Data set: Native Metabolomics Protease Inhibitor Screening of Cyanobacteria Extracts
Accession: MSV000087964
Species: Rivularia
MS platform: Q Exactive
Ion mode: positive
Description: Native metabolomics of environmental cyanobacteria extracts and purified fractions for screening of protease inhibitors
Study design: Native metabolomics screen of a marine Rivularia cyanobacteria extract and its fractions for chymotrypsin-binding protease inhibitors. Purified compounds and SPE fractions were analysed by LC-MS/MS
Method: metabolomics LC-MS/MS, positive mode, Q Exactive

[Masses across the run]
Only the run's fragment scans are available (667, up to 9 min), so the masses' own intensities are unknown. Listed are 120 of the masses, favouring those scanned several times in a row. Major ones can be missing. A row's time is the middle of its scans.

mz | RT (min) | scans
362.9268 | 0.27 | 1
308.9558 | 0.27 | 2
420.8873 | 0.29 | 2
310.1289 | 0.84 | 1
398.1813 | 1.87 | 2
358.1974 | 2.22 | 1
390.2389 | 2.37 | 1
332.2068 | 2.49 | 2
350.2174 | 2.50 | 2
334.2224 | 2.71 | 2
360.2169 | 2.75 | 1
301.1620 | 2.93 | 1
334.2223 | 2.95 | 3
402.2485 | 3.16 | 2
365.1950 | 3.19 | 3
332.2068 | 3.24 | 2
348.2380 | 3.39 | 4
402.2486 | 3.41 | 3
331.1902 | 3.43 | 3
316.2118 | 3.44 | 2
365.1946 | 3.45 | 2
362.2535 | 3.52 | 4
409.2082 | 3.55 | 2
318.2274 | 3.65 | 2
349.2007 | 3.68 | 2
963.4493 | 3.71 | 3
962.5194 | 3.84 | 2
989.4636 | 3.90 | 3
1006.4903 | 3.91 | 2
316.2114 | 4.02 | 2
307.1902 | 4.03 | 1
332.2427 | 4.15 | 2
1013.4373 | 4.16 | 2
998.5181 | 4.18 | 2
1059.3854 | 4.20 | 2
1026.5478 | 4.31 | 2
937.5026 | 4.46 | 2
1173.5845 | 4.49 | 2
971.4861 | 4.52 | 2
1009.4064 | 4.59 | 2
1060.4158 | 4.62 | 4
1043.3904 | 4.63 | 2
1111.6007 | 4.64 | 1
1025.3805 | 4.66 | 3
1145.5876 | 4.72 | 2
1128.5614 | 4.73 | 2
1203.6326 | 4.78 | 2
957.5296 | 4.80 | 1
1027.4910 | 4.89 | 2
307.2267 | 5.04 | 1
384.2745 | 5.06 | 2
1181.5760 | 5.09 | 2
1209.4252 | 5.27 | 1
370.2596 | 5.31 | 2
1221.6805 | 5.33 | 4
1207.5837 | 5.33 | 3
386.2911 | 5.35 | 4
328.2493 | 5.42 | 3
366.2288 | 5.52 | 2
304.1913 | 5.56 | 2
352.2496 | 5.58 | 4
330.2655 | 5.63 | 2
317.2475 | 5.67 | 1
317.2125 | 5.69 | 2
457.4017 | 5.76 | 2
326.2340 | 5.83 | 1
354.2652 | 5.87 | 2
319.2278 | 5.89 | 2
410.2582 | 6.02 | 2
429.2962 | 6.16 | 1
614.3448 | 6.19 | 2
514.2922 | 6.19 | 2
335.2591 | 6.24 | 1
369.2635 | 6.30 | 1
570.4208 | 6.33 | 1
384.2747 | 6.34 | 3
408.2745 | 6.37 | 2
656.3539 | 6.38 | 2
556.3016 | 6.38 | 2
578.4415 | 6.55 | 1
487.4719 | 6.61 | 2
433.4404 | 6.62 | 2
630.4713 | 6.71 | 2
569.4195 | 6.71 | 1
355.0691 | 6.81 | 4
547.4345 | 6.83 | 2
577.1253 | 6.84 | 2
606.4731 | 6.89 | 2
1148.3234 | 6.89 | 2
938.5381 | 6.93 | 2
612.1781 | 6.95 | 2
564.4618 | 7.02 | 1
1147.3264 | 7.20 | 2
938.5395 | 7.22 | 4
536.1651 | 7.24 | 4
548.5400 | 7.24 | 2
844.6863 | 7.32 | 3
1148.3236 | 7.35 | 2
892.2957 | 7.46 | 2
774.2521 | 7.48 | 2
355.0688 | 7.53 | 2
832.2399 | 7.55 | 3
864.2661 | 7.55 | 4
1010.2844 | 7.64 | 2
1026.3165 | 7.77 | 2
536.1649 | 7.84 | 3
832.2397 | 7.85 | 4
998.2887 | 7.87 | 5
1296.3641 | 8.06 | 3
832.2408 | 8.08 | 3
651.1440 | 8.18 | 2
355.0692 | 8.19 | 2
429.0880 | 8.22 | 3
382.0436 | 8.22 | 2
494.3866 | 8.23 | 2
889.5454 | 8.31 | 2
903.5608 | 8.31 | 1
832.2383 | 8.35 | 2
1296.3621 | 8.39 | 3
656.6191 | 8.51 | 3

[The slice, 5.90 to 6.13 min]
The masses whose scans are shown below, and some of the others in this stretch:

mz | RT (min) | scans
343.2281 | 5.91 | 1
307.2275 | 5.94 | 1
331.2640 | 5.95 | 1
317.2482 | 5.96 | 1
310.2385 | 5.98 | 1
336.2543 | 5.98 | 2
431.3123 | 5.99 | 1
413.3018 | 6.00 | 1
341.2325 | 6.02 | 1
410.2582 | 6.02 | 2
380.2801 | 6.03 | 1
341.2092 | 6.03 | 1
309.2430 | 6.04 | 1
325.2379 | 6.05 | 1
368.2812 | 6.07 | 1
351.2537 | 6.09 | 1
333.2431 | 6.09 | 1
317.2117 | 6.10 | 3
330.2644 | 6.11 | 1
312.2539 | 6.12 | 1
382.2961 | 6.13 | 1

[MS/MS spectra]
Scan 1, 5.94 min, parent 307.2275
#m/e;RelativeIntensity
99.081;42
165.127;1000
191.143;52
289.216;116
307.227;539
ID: The ion is C19H31O3+.
Peak formulas, by exact mass:
- m/z 307.227 C19H31O3+ precursor
- m/z 289.216 C19H29O2+ loss of H2O
- m/z 191.143 C13H19O+ loss of C6H12O2
- m/z 165.127 C11H17O+ loss of C8H14O2
- m/z 99.081 C6H11O+

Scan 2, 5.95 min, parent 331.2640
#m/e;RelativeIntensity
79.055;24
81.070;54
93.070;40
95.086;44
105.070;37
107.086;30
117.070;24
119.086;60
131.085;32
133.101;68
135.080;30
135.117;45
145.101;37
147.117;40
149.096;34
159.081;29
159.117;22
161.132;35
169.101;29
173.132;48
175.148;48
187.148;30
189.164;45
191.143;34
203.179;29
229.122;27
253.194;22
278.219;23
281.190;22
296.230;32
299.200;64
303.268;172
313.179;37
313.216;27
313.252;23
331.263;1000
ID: The ion is C22H35O2+.
Peak formulas, by exact mass:
- m/z 331.263 C22H35O2+ precursor
- m/z 313.252 C22H33O+ loss of H2O
- m/z 303.268 C21H35O+ loss of CO
- m/z 253.194 C19H25+
- m/z 203.179 C15H23+ loss of C7H12O2
- m/z 191.143 C13H19O+ loss of C9H16O
- m/z 189.164 C14H21+ loss of C8H14O2
- m/z 187.148 C14H19+ loss of C8H16O2
- m/z 175.148 C13H19+ loss of C9H16O2
- m/z 173.132 C13H17+ loss of C9H18O2
- m/z 169.101 C13H13+
- m/z 161.132 C12H17+ loss of C10H18O2
- m/z 159.117 C12H15+ loss of C10H20O2
- m/z 159.081 C11H11O+ loss of C11H24O
- m/z 149.096 C10H13O+ loss of C12H22O
- m/z 147.117 C11H15+ loss of C11H20O2
- m/z 145.101 C11H13+ loss of C11H22O2
- m/z 135.117 C10H15+ loss of C12H20O2
- m/z 135.080 C9H11O+ loss of C13H24O
- m/z 133.101 C10H13+ loss of C12H22O2
- m/z 131.085 C10H11+
- m/z 119.086 C9H11+
- m/z 117.070 C9H9+
- m/z 107.086 C8H11+
- m/z 105.070 C8H9+
- m/z 95.086 C7H11+
- m/z 93.070 C7H9+
- m/z 81.070 C6H9+
- m/z 79.055 C6H7+

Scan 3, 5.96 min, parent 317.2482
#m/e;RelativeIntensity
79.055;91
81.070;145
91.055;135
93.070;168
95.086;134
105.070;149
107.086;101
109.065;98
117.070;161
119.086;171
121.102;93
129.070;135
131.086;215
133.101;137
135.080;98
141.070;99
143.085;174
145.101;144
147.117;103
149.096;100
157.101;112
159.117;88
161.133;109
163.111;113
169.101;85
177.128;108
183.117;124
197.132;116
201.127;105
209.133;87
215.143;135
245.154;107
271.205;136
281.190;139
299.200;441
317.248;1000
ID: The ion is C21H33O2+.
Peak formulas, by exact mass:
- m/z 317.248 C21H33O2+ precursor
- m/z 271.205 C19H27O+ loss of C2H6O
- m/z 245.154 C16H21O2+ loss of C5H12
- m/z 215.143 C15H19O+ loss of C6H14O
- m/z 201.127 C14H17O+ loss of C7H16O
- m/z 177.128 C12H17O+ loss of C9H16O
- m/z 169.101 C13H13+
- m/z 163.111 C11H15O+ loss of C10H18O
- m/z 161.133 C12H17+ loss of C9H16O2
- m/z 159.117 C12H15+ loss of C9H18O2
- m/z 157.101 C12H13+ loss of C9H20O2
- m/z 149.096 C10H13O+ loss of C11H20O
- m/z 147.117 C11H15+ loss of C10H18O2
- m/z 145.101 C11H13+ loss of C10H20O2
- m/z 143.085 C11H11+ loss of C10H22O2
- m/z 141.070 C11H9+
- m/z 135.080 C9H11O+ loss of C12H22O
- m/z 133.101 C10H13+ loss of C11H20O2
- m/z 131.086 C10H11+ loss of C11H22O2
- m/z 129.070 C10H9+ loss of C11H24O2
- m/z 121.102 C9H13+ loss of C12H20O2
- m/z 119.086 C9H11+ loss of C12H22O2
- m/z 117.070 C9H9+
- m/z 109.065 C7H9O+
- m/z 107.086 C8H11+
- m/z 105.070 C8H9+
- m/z 95.086 C7H11+
- m/z 93.070 C7H9+
- m/z 91.055 C7H7+
- m/z 81.070 C6H9+
- m/z 79.055 C6H7+

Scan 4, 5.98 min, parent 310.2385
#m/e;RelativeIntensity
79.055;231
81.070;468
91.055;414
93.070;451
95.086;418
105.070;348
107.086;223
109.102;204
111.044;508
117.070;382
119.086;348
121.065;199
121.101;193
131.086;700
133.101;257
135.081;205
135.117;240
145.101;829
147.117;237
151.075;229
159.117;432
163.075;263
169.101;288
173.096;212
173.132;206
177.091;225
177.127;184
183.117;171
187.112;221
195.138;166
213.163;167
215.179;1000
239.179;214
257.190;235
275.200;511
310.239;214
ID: Likely formula C18H28O3 ([M+NH4]+, ion C18H32NO3+).
Peak formulas, by exact mass:
- m/z 310.239 C18H32NO3+ precursor
- m/z 275.200 C18H27O2+ loss of H2O + NH3
- m/z 257.190 C18H25O+ loss of 2 H2O + NH3
- m/z 239.179 C18H23+
- m/z 215.179 C16H23+
- m/z 213.163 C16H21+
- m/z 195.138 C12H19O2+ loss of C6H13NO
- m/z 177.127 C12H17O+ loss of C6H15NO2
- m/z 169.101 C13H13+
- m/z 163.075 C10H11O2+
- m/z 159.117 C12H15+
- m/z 151.075 C9H11O2+ loss of C9H21NO
- m/z 147.117 C11H15+ loss of C7H17NO3
- m/z 145.101 C11H13+
- m/z 135.117 C10H15+ loss of C8H17NO3
- m/z 135.081 C9H11O+ loss of C9H21NO2
- m/z 133.101 C10H13+ loss of C8H19NO3
- m/z 131.086 C10H11+
- m/z 121.101 C9H13+ loss of C9H19NO3
- m/z 121.065 C8H9O+ loss of C10H23NO2
- m/z 119.086 C9H11+ loss of C9H21NO3
- m/z 117.070 C9H9+
- m/z 111.044 C6H7O2+ loss of C12H25NO
- m/z 109.102 C8H13+
- m/z 107.086 C8H11+
- m/z 105.070 C8H9+
- m/z 95.086 C7H11+
- m/z 93.070 C7H9+
- m/z 91.055 C7H7+
- m/z 81.070 C6H9+
- m/z 79.055 C6H7+

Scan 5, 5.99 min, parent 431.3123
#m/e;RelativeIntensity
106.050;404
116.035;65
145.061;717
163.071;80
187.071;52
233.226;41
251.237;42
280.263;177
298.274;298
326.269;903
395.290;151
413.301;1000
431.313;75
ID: Likely formula C22H42N2O6 ([M+H]+, ion C22H43N2O6+).
Structure candidates for C22H42N2O6 [M+H]+, most likely first:
- N-3-hydroxy-13-methyl-hexadecanoyl glycyl-serine, CC(C)CCCCCCCCCCCC(O)CC(=O)NCC(=O)NC(CO)C(=O)O: 0.46
- CCCCCCCCCCCCCCC(O)CC(=O)NCC(=O)NC(CO)C(=O)O (in silico): 0.04
- not listed: 0.50
Peak formulas, by exact mass:
- m/z 431.313 C22H43N2O6+ precursor
- m/z 413.301 C22H41N2O5+ loss of H2O
- m/z 395.290 C22H39N2O4+ loss of 2 H2O
- m/z 326.269 C19H36NO3+ loss of C3H7NO3
- m/z 298.274 C18H36NO2+ loss of C4H7NO4
- m/z 280.263 C18H34NO+ loss of C4H9NO5
- m/z 251.237 C17H31O+ loss of C5H12N2O5
- m/z 233.226 C17H29+ loss of C5H14N2O6
- m/z 187.071 C7H11N2O4+
- m/z 163.071 C5H11N2O4+
- m/z 145.061 C5H9N2O3+
- m/z 116.035 C4H6NO3+
- m/z 106.050 C3H8NO3+

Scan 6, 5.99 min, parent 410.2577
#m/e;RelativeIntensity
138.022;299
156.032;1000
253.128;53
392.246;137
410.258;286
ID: Likely formula C19H39NO6S ([M+H]+, ion C19H40NO6S+).
Peak formulas, by exact mass:
- m/z 410.258 C19H40NO6S+ precursor
- m/z 392.246 C19H38NO5S+ loss of H2O
- m/z 156.032 C3H10NO4S+
- m/z 138.022 C3H8NO3S+

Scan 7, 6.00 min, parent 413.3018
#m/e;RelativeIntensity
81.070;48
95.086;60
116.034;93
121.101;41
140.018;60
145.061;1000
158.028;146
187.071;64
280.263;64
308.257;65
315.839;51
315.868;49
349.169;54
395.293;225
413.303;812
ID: Elutes with scan 5, and the two masses fit one molecule, C22H42N2O6, as [M+H]+ there and [M+H-H2O]+ here. That would make the ion C22H41N2O5+.
Peak formulas, by exact mass:
- m/z 413.303 C22H41N2O5+ precursor
- m/z 280.263 C18H34NO+ loss of C4H7NO4
- m/z 187.071 C7H11N2O4+
- m/z 145.061 C5H9N2O3+
- m/z 121.101 C9H13+
- m/z 116.034 C4H6NO3+
- m/z 95.086 C7H11+
- m/z 81.070 C6H9+

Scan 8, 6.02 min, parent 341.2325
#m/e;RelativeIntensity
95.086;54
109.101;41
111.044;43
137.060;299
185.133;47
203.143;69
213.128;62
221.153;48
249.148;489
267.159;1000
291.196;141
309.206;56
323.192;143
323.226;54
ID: Likely formula C19H32O5 ([M+H]+, ion C19H33O5+).
Structure candidates for C19H32O5 [M+H]+, most likely first:
- CCC(O)CC1OC2OC3(C)CCC4C(C)CCC(C1C)C24OO3: 0.21
- CCC(C)OC1OC2OC3(C)CCC4C(C)CCC(C1C)C24OO3: 0.10
- CC1CCC2C(C)C(OC(C)(C)C)OC3OC4(C)CCC1C32OO4: 0.06
- CCCCOC1OC2OC3(C)CCC4C(C)CCC(C1C)C24OO3: 0.04
- not listed: 0.59
Peak formulas, by exact mass:
- m/z 309.206 C18H29O4+ loss of CH4O
- m/z 291.196 C18H27O3+
- m/z 267.159 C15H23O4+ loss of C4H10O
- m/z 221.153 C14H21O2+ loss of C5H12O3
- m/z 185.133 C14H17+
- m/z 137.060 C8H9O2+
- m/z 111.044 C6H7O2+
- m/z 109.101 C8H13+
- m/z 95.086 C7H11+

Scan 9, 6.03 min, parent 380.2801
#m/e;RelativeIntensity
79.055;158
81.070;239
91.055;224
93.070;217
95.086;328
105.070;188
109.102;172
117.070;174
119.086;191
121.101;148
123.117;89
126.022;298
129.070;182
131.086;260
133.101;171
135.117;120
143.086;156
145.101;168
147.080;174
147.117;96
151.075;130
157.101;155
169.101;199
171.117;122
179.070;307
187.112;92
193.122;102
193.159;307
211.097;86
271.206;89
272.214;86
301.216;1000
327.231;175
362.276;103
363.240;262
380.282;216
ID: Ion formula probably C22H38NO4+.
Peak formulas, by exact mass:
- m/z 380.282 C22H38NO4+ precursor
- m/z 327.231 C22H31O2+ loss of 2 H2O + NH3
- m/z 301.216 C20H29O2+
- m/z 271.206 C19H27O+
- m/z 211.097 C11H15O4+ loss of C11H23N
- m/z 193.159 C13H21O+ loss of C9H17NO3
- m/z 193.122 C12H17O2+ loss of C10H21NO2
- m/z 187.112 C13H15O+
- m/z 179.070 C10H11O3+
- m/z 171.117 C13H15+
- m/z 169.101 C13H13+
- m/z 157.101 C12H13+
- m/z 151.075 C9H11O2+
- m/z 147.117 C11H15+
- m/z 147.080 C10H11O+
- m/z 145.101 C11H13+
- m/z 143.086 C11H11+
- m/z 135.117 C10H15+
- m/z 133.101 C10H13+
- m/z 131.086 C10H11+
- m/z 129.070 C10H9+
- m/z 123.117 C9H15+
- m/z 121.101 C9H13+
- m/z 119.086 C9H11+
- m/z 117.070 C9H9+
- m/z 109.102 C8H13+
- m/z 105.070 C8H9+
- m/z 95.086 C7H11+
- m/z 93.070 C7H9+
- m/z 91.055 C7H7+
- m/z 81.070 C6H9+
- m/z 79.055 C6H7+

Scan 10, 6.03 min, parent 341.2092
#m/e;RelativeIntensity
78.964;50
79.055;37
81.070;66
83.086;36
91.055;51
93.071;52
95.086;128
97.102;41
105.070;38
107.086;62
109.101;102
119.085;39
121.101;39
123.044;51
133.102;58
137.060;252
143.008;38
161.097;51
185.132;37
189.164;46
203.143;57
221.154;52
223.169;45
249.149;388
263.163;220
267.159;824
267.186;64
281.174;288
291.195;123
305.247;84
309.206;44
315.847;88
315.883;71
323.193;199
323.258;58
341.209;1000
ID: Ion formula probably C20H30NaO3+.

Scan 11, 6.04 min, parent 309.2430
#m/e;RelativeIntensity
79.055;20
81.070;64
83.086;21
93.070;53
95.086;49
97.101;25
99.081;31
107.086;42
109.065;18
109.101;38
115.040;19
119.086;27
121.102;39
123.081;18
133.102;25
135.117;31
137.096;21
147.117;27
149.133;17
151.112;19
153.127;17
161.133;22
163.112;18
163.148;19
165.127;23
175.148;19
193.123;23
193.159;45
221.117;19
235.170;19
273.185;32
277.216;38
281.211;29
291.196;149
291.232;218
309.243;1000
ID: Likely formula C19H32O3 ([M+H]+, ion C19H33O3+).
Peak formulas, by exact mass:
- m/z 309.243 C19H33O3+ precursor
- m/z 291.232 C19H31O2+ loss of H2O
- m/z 281.211 C17H29O3+ loss of C2H4
- m/z 277.216 C18H29O2+ loss of CH4O
- m/z 235.170 C15H23O2+ loss of C4H10O
- m/z 193.159 C13H21O+ loss of C6H12O2
- m/z 175.148 C13H19+ loss of C6H14O3
- m/z 165.127 C11H17O+ loss of C8H16O2
- m/z 163.148 C12H19+ loss of C7H14O3
- m/z 163.112 C11H15O+ loss of C8H18O2
- m/z 161.133 C12H17+ loss of C7H16O3
- m/z 153.127 C10H17O+ loss of C9H16O2
- m/z 151.112 C10H15O+ loss of C9H18O2
- m/z 149.133 C11H17+ loss of C8H16O3
- m/z 147.117 C11H15+ loss of C8H18O3
- m/z 137.096 C9H13O+ loss of C10H20O2
- m/z 135.117 C10H15+ loss of C9H18O3
- m/z 133.102 C10H13+ loss of C9H20O3
- m/z 123.081 C8H11O+ loss of C11H22O2
- m/z 121.102 C9H13+ loss of C10H20O3
- m/z 119.086 C9H11+ loss of C10H22O3
- m/z 115.040 C5H7O3+ loss of C14H26
- m/z 109.101 C8H13+
- m/z 109.065 C7H9O+
- m/z 107.086 C8H11+
- m/z 99.081 C6H11O+
- m/z 97.101 C7H13+
- m/z 95.086 C7H11+
- m/z 93.070 C7H9+
- m/z 83.086 C6H11+
- m/z 81.070 C6H9+
- m/z 79.055 C6H7+

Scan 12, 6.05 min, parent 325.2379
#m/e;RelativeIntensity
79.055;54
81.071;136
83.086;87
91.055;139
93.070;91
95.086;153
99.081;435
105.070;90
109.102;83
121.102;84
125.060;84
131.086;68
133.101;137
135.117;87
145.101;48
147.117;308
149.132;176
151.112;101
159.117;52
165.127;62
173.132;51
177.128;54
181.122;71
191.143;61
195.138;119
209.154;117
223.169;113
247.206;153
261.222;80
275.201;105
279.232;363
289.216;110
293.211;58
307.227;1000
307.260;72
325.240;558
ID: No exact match. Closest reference: FA 18:2;O ([M+H]+ 297.2424), shifted by +27.9949 (+CO). Ion C19H33O4+, neutral C19H32O4. The formula is firmer than the structure.
Peak formulas, by exact mass:
- m/z 325.240 C19H33O4+ precursor
- m/z 307.227 C19H31O3+ loss of H2O
- m/z 289.216 C19H29O2+ loss of 2 H2O
- m/z 279.232 C18H31O2+ loss of CH2O2
- m/z 261.222 C18H29O+ loss of CH2O2 + H2O
- m/z 223.169 C14H23O2+ loss of C5H10O2
- m/z 209.154 C13H21O2+ loss of C6H12O2
- m/z 195.138 C12H19O2+ loss of C7H14O2
- m/z 191.143 C13H19O+ loss of C6H14O3
- m/z 181.122 C11H17O2+ loss of C8H16O2
- m/z 177.128 C12H17O+ loss of C7H16O3
- m/z 173.132 C13H17+
- m/z 165.127 C11H17O+ loss of C8H16O3
- m/z 159.117 C12H15+
- m/z 151.112 C10H15O+ loss of C9H18O3
- m/z 149.132 C11H17+ loss of C8H16O4
- m/z 147.117 C11H15+ loss of C8H18O4
- m/z 145.101 C11H13+
- m/z 135.117 C10H15+ loss of C9H18O4
- m/z 133.101 C10H13+ loss of C9H20O4
- m/z 131.086 C10H11+
- m/z 121.102 C9H13+
- m/z 109.102 C8H13+
- m/z 105.070 C8H9+
- m/z 99.081 C6H11O+
- m/z 95.086 C7H11+
- m/z 93.070 C7H9+
- m/z 83.086 C6H11+
- m/z 81.071 C6H9+
- m/z 79.055 C6H7+

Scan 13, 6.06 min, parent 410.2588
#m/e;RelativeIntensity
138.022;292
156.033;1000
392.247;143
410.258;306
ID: Likely formula C19H39NO6S ([M+H]+, ion C19H40NO6S+).
Peak formulas, by exact mass:
- m/z 410.258 C19H40NO6S+ precursor
- m/z 392.247 C19H38NO5S+ loss of H2O
- m/z 156.033 C3H10NO4S+
- m/z 138.022 C3H8NO3S+

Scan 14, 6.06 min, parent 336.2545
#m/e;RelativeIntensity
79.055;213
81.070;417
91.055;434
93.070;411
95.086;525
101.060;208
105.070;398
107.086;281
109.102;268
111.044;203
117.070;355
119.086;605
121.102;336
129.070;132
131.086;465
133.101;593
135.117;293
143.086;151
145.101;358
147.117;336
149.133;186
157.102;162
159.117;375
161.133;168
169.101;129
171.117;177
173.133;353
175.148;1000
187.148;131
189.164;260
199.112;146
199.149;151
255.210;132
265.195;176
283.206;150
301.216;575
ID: Likely formula C20H30O3 ([M+NH4]+, ion C20H34NO3+).
Peak formulas, by exact mass:
- m/z 301.216 C20H29O2+ loss of H2O + NH3
- m/z 283.206 C20H27O+ loss of 2 H2O + NH3
- m/z 265.195 C20H25+
- m/z 255.210 C19H27+
- m/z 189.164 C14H21+ loss of C6H13NO3
- m/z 187.148 C14H19+ loss of C6H15NO3
- m/z 175.148 C13H19+ loss of C7H15NO3
- m/z 173.133 C13H17+ loss of C7H17NO3
- m/z 171.117 C13H15+
- m/z 169.101 C13H13+
- m/z 161.133 C12H17+ loss of C8H17NO3
- m/z 159.117 C12H15+ loss of C8H19NO3
- m/z 157.102 C12H13+
- m/z 149.133 C11H17+ loss of C9H17NO3
- m/z 147.117 C11H15+ loss of C9H19NO3
- m/z 145.101 C11H13+ loss of C9H21NO3
- m/z 143.086 C11H11+
- m/z 135.117 C10H15+
- m/z 133.101 C10H13+
- m/z 131.086 C10H11+
- m/z 129.070 C10H9+
- m/z 121.102 C9H13+
- m/z 119.086 C9H11+
- m/z 117.070 C9H9+
- m/z 111.044 C6H7O2+
- m/z 109.102 C8H13+
- m/z 107.086 C8H11+
- m/z 105.070 C8H9+
- m/z 101.060 C5H9O2+
- m/z 95.086 C7H11+
- m/z 93.070 C7H9+
- m/z 91.055 C7H7+
- m/z 81.070 C6H9+
- m/z 79.055 C6H7+

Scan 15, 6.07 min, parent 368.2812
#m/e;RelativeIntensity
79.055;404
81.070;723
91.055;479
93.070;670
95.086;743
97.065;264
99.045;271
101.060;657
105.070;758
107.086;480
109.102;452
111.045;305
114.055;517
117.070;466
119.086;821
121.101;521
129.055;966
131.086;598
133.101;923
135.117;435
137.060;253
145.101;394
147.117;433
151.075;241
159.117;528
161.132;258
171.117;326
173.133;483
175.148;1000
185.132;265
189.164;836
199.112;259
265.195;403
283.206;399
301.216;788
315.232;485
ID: Ion formula probably C21H38NO4+.
Peak formulas, by exact mass:
- m/z 315.232 C21H31O2+ loss of 2 H2O + NH3
- m/z 301.216 C20H29O2+
- m/z 283.206 C20H27O+
- m/z 265.195 C20H25+
- m/z 199.112 C14H15O+
- m/z 189.164 C14H21+ loss of C7H17NO4
- m/z 185.132 C14H17+
- m/z 175.148 C13H19+ loss of C8H19NO4
- m/z 173.133 C13H17+
- m/z 171.117 C13H15+
- m/z 161.132 C12H17+
- m/z 159.117 C12H15+
- m/z 151.075 C9H11O2+
- m/z 147.117 C11H15+
- m/z 145.101 C11H13+
- m/z 137.060 C8H9O2+
- m/z 135.117 C10H15+
- m/z 133.101 C10H13+
- m/z 131.086 C10H11+
- m/z 129.055 C6H9O3+
- m/z 121.101 C9H13+
- m/z 119.086 C9H11+
- m/z 117.070 C9H9+
- m/z 114.055 C5H8NO2+
- m/z 111.045 C6H7O2+
- m/z 109.102 C8H13+
- m/z 107.086 C8H11+
- m/z 105.070 C8H9+
- m/z 101.060 C5H9O2+
- m/z 99.045 C5H7O2+
- m/z 97.065 C6H9O+
- m/z 95.086 C7H11+
- m/z 93.070 C7H9+
- m/z 91.055 C7H7+
- m/z 81.070 C6H9+
- m/z 79.055 C6H7+

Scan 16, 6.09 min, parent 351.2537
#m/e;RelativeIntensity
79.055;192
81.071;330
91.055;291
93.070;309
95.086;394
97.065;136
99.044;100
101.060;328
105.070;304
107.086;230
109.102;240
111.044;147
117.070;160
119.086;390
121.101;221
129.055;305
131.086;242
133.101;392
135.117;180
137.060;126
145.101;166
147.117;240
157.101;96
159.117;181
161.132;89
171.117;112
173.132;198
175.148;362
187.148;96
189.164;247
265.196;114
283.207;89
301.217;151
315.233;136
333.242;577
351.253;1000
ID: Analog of pregnenolone (CC(=O)C1CCC2C3CC=C4CC(O)CCC4(C)C3CCC12C); mass difference +34.0055, +H2O2. That gives C21H34O4 ([M+H]+). Treat the relationship as a lead only.
Peak formulas, by exact mass:
- m/z 351.253 C21H35O4+ precursor
- m/z 333.242 C21H33O3+ loss of H2O
- m/z 315.233 C21H31O2+ loss of 2 H2O
- m/z 187.148 C14H19+ loss of C7H16O4
- m/z 175.148 C13H19+ loss of C8H16O4
- m/z 173.132 C13H17+ loss of C8H18O4
- m/z 171.117 C13H15+
- m/z 161.132 C12H17+ loss of C9H18O4
- m/z 159.117 C12H15+ loss of C9H20O4
- m/z 157.101 C12H13+
- m/z 147.117 C11H15+
- m/z 145.101 C11H13+
- m/z 135.117 C10H15+
- m/z 133.101 C10H13+
- m/z 131.086 C10H11+
- m/z 121.101 C9H13+
- m/z 119.086 C9H11+
- m/z 117.070 C9H9+
- m/z 109.102 C8H13+
- m/z 107.086 C8H11+
- m/z 105.070 C8H9+
- m/z 101.060 C5H9O2+
- m/z 97.065 C6H9O+
- m/z 95.086 C7H11+
- m/z 93.070 C7H9+
- m/z 91.055 C7H7+
- m/z 81.071 C6H9+
- m/z 79.055 C6H7+

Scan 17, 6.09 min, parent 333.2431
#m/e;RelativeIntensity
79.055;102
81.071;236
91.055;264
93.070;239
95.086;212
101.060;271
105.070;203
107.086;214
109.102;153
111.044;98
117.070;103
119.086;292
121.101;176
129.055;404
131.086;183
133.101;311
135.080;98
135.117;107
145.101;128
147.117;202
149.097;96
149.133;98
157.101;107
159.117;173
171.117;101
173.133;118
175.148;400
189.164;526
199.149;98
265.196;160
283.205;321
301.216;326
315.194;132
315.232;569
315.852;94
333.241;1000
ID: Appears at about the same time as scan 16, and the two masses fit one molecule, C21H34O4, as [M+H]+ there and [M+H-H2O]+ here. That would make the ion C21H33O3+.
Peak formulas, by exact mass:
- m/z 333.241 C21H33O3+ precursor
- m/z 315.232 C21H31O2+ loss of H2O
- m/z 301.216 C20H29O2+ loss of CH4O
- m/z 283.205 C20H27O+
- m/z 265.196 C20H25+
- m/z 199.149 C15H19+ loss of C6H14O3
- m/z 189.164 C14H21+ loss of C7H12O3
- m/z 175.148 C13H19+ loss of C8H14O3
- m/z 173.133 C13H17+ loss of C8H16O3
- m/z 171.117 C13H15+ loss of C8H18O3
- m/z 159.117 C12H15+ loss of C9H18O3
- m/z 157.101 C12H13+ loss of C9H20O3
- m/z 149.133 C11H17+ loss of C10H16O3
- m/z 149.097 C10H13O+ loss of C11H20O2
- m/z 147.117 C11H15+ loss of C10H18O3
- m/z 145.101 C11H13+ loss of C10H20O3
- m/z 135.117 C10H15+ loss of C11H18O3
- m/z 135.080 C9H11O+ loss of C12H22O2
- m/z 133.101 C10H13+
- m/z 131.086 C10H11+
- m/z 129.055 C6H9O3+
- m/z 121.101 C9H13+
- m/z 119.086 C9H11+
- m/z 117.070 C9H9+
- m/z 111.044 C6H7O2+
- m/z 109.102 C8H13+
- m/z 107.086 C8H11+
- m/z 105.070 C8H9+
- m/z 101.060 C5H9O2+
- m/z 95.086 C7H11+
- m/z 93.070 C7H9+
- m/z 91.055 C7H7+
- m/z 81.071 C6H9+
- m/z 79.055 C6H7+

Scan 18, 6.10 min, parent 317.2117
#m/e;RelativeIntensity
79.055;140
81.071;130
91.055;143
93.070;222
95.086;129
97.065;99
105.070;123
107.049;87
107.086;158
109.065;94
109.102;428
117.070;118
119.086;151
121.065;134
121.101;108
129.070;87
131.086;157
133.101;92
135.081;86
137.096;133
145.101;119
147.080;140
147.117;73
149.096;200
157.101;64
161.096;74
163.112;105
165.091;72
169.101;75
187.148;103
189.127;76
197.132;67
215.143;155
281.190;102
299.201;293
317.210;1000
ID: The ion is C20H29O3+.
Peak formulas, by exact mass:
- m/z 317.210 C20H29O3+ precursor
- m/z 299.201 C20H27O2+ loss of H2O
- m/z 281.190 C20H25O+ loss of 2 H2O
- m/z 215.143 C15H19O+ loss of C5H10O2
- m/z 197.132 C15H17+ loss of C5H12O3
- m/z 189.127 C13H17O+ loss of C7H12O2
- m/z 187.148 C14H19+ loss of C6H10O3
- m/z 169.101 C13H13+ loss of C7H16O3
- m/z 165.091 C10H13O2+ loss of C10H16O
- m/z 163.112 C11H15O+ loss of C9H14O2
- m/z 161.096 C11H13O+ loss of C9H16O2
- m/z 157.101 C12H13+ loss of C8H16O3
- m/z 149.096 C10H13O+ loss of C10H16O2
- m/z 147.117 C11H15+ loss of C9H14O3
- m/z 147.080 C10H11O+ loss of C10H18O2
- m/z 145.101 C11H13+ loss of C9H16O3
- m/z 137.096 C9H13O+ loss of C11H16O2
- m/z 135.081 C9H11O+ loss of C11H18O2
- m/z 133.101 C10H13+ loss of C10H16O3
- m/z 131.086 C10H11+ loss of C10H18O3
- m/z 129.070 C10H9+ loss of C10H20O3
- m/z 121.101 C9H13+ loss of C11H16O3
- m/z 121.065 C8H9O+ loss of C12H20O2
- m/z 119.086 C9H11+ loss of C11H18O3
- m/z 117.070 C9H9+
- m/z 109.102 C8H13+
- m/z 109.065 C7H9O+
- m/z 107.086 C8H11+
- m/z 107.049 C7H7O+
- m/z 105.070 C8H9+
- m/z 97.065 C6H9O+
- m/z 95.086 C7H11+
- m/z 93.070 C7H9+
- m/z 91.055 C7H7+
- m/z 81.071 C6H9+
- m/z 79.055 C6H7+

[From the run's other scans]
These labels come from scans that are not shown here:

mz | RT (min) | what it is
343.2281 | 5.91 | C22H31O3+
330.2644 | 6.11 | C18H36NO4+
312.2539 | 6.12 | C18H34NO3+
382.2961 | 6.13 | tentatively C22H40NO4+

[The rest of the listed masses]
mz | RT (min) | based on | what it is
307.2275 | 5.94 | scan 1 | C19H31O3+
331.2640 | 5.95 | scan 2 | C22H35O2+
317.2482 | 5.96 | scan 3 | C21H33O2+
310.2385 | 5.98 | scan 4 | probably C18H28O3 [M+NH4]+
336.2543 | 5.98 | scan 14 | probably C20H30O3 [M+NH4]+
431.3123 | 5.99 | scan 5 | probably C22H42N2O6 [M+H]+
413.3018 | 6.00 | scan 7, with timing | probably [M+H-H2O]+ of the molecule that gives 431.3123 (C22H42N2O6)
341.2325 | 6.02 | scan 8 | probably C19H32O5 [M+H]+
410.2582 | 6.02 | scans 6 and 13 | probably C19H39NO6S [M+H]+
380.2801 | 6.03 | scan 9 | tentatively C22H38NO4+
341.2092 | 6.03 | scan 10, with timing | probably [M+Na]+ of the molecule that gives 336.2543 (C20H30O3)
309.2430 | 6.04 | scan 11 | probably C19H32O3 [M+H]+
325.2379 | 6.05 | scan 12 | probably C19H32O4 [M+H]+
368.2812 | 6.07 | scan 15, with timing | probably [M+NH4]+ of the molecule that gives 351.2537 (C21H34O4)
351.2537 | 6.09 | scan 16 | probably C21H34O4 [M+H]+
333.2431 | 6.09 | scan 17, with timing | probably [M+H-H2O]+ of the molecule that gives 351.2537 (C21H34O4)
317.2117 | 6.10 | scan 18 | C20H29O3+

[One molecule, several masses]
- At 5.98 min, 2 masses probably come from one molecule, C20H30O3: 336.2543 [M+NH4]+ and 341.2092 [M+Na]+.
- At 5.99 min, 2 masses probably come from one molecule, C22H42N2O6: 431.3123 [M+H]+ and 413.3018 [M+H-H2O]+.
- At 6.09 min, 3 masses probably come from one molecule, C21H34O4: 351.2537 [M+H]+, 368.2812 [M+NH4]+ and 333.2431 [M+H-H2O]+.